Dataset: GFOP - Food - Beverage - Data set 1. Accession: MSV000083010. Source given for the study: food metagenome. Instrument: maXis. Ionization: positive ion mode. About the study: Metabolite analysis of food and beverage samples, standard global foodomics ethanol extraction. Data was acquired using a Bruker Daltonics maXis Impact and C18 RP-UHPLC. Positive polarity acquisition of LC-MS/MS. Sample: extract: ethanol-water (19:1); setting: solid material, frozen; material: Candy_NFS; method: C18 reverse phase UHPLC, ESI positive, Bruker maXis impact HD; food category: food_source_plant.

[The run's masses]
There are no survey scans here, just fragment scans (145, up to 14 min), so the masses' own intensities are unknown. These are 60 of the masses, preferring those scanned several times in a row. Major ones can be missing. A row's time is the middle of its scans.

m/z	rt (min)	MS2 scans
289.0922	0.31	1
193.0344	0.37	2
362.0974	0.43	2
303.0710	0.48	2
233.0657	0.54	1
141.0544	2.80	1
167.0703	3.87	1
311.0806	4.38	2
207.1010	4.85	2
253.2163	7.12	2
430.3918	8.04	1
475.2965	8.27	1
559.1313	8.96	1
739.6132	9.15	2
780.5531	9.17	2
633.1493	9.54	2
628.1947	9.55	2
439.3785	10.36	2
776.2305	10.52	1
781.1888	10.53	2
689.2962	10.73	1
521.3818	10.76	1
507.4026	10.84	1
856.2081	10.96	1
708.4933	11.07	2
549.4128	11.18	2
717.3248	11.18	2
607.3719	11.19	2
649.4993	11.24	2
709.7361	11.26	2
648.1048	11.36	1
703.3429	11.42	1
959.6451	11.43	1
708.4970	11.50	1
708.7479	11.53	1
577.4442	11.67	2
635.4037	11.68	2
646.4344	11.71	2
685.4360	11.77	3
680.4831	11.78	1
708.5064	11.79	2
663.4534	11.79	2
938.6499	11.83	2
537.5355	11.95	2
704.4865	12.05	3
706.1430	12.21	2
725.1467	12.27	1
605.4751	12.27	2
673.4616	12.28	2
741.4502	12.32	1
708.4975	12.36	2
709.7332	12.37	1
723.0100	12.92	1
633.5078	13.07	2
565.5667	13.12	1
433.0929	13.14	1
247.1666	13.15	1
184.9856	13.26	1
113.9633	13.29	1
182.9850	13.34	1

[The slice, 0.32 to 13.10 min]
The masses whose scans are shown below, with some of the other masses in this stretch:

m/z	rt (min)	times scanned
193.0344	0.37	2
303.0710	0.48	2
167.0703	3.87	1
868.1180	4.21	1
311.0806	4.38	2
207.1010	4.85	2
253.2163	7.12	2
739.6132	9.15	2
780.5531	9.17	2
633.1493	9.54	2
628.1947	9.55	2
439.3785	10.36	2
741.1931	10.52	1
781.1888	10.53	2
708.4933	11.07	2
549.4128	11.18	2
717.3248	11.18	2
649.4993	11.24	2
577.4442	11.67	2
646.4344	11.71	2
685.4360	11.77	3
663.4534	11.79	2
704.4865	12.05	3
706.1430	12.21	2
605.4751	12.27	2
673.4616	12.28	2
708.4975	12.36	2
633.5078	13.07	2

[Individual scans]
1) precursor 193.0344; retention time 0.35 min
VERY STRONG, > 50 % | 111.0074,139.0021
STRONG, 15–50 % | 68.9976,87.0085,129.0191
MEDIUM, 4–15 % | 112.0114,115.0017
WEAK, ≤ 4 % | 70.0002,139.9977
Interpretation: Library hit: Citric acid; C6H8O7; [M+H]+; O=C(O)CC(O)(CC(=O)O)C(=O)O. Regioisomers cannot be ruled out by MS2.
Fragment ions:
129.0191 C5H5O4+
115.0017 C4H3O4+
111.0074 C5H3O3+
87.0085 C3H3O3+
68.9976 C3HO2+

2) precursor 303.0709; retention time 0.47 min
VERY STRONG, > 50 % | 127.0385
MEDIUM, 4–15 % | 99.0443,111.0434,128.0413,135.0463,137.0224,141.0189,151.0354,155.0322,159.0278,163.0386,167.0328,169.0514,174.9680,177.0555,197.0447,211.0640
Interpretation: Ion formula probably C12H15O9+. (p = 0.67).
Structure candidates for C12H14O9 [M+H]+, most likely first:
20% O=C(O)C1OC(Oc2cc(O)cc(O)c2)C(O)C(O)C1O
80% something else
Fragment ions:
197.0447 C9H9O5+
177.0555 C10H9O3+
167.0328 C8H7O4+
163.0386 C9H7O3+
159.0278 C6H7O5+
141.0189 C6H5O4+
137.0224 C7H5O3+
127.0385 C6H7O3+
111.0434 C6H7O2+
99.0443 C5H7O2+

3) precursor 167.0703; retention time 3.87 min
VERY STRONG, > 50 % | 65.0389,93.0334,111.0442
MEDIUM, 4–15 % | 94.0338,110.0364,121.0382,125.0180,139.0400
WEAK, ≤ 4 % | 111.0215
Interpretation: Likely 3-Ethoxy-4-hydroxybenzaldehyde, CCOc1cc(C=O)ccc1O (C9H10O3, [M+H]+). (p = 0.81).
Structure candidates for C9H10O3 [M+H]+, most likely first:
81% 3-Ethoxy-4-hydroxybenzaldehyde, CCOc1cc(C=O)ccc1O
19% something else
Fragment ions:
139.0400 C7H7O3+
111.0442 C6H7O2+
93.0334 C6H5O+
65.0389 C5H5+

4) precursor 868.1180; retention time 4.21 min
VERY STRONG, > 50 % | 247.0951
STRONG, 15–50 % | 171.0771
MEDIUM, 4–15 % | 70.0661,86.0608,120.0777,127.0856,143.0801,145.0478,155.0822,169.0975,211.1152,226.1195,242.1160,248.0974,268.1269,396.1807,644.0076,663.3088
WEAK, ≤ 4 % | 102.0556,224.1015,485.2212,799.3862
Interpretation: Low-mass fragments fit 86.0608 C4H8NO+, 70.0661 C4H8N+.

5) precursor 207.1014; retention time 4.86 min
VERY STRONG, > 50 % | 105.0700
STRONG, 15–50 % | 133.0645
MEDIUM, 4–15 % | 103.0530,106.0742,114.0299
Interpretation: Ion formula C12H15O3+; adduct and structure open. (p = 0.99).
Fragment ions:
133.0645 C9H9O+
105.0700 C8H9+

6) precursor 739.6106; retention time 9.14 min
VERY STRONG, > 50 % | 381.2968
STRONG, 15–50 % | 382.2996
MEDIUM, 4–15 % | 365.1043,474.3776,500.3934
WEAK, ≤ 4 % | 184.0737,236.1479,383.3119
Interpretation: Ion formula C42H84NaO8+; adduct and structure open. (p = 0.97).
Fragment ions:
381.2968 C21H42NaO4+

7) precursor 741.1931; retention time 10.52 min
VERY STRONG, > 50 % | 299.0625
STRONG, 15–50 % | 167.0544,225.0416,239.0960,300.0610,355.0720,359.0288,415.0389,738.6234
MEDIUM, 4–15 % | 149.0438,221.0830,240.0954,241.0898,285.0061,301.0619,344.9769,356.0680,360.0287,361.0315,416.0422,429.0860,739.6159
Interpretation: Reads as siloxane background ion. (p = 0.95)

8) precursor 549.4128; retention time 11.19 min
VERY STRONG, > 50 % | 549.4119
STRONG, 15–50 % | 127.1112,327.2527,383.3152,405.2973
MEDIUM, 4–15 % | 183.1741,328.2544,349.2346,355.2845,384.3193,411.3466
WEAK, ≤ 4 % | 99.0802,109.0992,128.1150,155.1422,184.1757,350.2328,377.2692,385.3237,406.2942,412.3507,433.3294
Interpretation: Likely formula C31H58O6 ([M+Na]+, ion C31H58NaO6+). (p = 1.00). Class: Glycerolipids.
Fragment ions:
549.4119 C31H58NaO6+ (precursor)
405.2973 C23H42NaO4+
355.2845 C21H39O4+
349.2346 C19H34NaO4+
327.2527 C19H35O4+
183.1741 C12H23O+
155.1422 C10H19O+
127.1112 C8H15O+

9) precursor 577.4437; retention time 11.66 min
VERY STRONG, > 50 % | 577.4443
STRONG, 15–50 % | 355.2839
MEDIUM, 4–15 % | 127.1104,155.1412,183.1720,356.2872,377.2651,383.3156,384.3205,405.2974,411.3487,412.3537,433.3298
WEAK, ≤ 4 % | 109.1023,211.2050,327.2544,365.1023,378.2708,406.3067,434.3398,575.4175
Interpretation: Likely formula C33H62O6 ([M+Na]+, ion C33H62NaO6+). (p = 1.00). Class: Glycerolipids.
Fragment ions:
577.4443 C33H62NaO6+ (precursor)
433.3298 C25H46NaO4+
411.3487 C25H47O4+
405.2974 C23H42NaO4+
377.2651 C21H38NaO4+
327.2544 C19H35O4+
211.2050 C14H27O+

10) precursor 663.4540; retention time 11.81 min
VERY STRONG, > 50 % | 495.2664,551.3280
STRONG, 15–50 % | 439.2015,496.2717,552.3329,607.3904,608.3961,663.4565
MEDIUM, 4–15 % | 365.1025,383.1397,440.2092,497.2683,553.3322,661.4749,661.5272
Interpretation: Neutral formula C42H63O4P ([M+H]+); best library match Tris(2,4-di-tert-butylphenyl)phosphate, SMILES CC(C)(C)c1ccc(OP(=O)(Oc2ccc(C(C)(C)C)cc2C(C)(C)C)Oc2ccc(C(C)(C)C)cc2C(C)(C)C)c(C(C)(C)C)c1.
Fragment ions:
663.4565 C42H64O4P+ (precursor)
608.3961 C38H57O4P+•
607.3904 C38H56O4P+
551.3280 C34H48O4P+
495.2664 C30H40O4P+
439.2015 C26H32O4P+
383.1397 C22H24O4P+

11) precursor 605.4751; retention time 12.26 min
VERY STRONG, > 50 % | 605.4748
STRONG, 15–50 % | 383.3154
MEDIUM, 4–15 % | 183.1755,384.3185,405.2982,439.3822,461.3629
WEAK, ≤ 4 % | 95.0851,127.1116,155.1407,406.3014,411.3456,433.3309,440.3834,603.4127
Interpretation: Likely formula C35H66O6 ([M+Na]+, ion C35H66NaO6+). (p = 1.00). Class: Glycerolipids.
Fragment ions:
605.4748 C35H66NaO6+ (precursor)
461.3629 C27H50NaO4+
433.3309 C25H46NaO4+
405.2982 C23H42NaO4+
127.1116 C8H15O+
95.0851 C7H11+

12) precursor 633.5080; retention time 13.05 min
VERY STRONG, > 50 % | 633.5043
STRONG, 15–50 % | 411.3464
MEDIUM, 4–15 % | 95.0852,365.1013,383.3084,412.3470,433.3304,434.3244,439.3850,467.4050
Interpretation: Likely formula C37H70O6 ([M+Na]+, ion C37H70NaO6+). (p = 0.93).
Fragment ions:
633.5043 C37H70NaO6+ (precursor)
467.4050 C27H56NaO4+
433.3304 C25H46NaO4+
95.0852 C7H11+

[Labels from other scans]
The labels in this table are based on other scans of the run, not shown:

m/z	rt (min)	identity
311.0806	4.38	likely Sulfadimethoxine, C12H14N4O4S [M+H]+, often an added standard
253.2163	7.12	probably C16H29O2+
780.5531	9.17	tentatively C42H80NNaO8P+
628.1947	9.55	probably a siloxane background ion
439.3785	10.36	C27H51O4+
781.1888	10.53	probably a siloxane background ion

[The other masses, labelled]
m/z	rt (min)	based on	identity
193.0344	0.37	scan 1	putatively Citric acid, C6H8O7 [M+H]+
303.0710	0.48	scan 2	tentatively C12H15O9+
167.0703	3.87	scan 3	likely 3-Ethoxy-4-hydroxybenzaldehyde, C9H10O3 [M+H]+
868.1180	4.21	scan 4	not assigned
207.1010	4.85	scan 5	C12H15O3+
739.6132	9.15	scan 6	C42H84NaO8+
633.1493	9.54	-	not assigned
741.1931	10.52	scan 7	probably a siloxane background ion
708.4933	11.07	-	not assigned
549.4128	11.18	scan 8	probably C31H58O6 [M+Na]+
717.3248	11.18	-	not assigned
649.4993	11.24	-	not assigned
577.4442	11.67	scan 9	probably C33H62O6 [M+Na]+
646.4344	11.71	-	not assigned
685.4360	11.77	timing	probably [M+Na]+ of the molecule that gives 663.4534 (putatively Tris(2,4-di-tert-butylphenyl)phosphate), usually a lab contaminant
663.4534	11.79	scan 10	putatively Tris(2,4-di-tert-butylphenyl)phosphate, C42H63O4P [M+H]+, usually a lab contaminant
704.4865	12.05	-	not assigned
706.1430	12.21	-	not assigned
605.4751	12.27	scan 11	probably C35H66O6 [M+Na]+
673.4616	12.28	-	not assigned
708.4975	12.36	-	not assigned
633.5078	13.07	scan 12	probably C37H70O6 [M+Na]+

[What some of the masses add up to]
- At 11.79 min, 2 masses probably come from one molecule, putatively Tris(2,4-di-tert-butylphenyl)phosphate (C42H63O4P), usually a lab contaminant: 663.4534 [M+H]+ and 685.4360 [M+Na]+.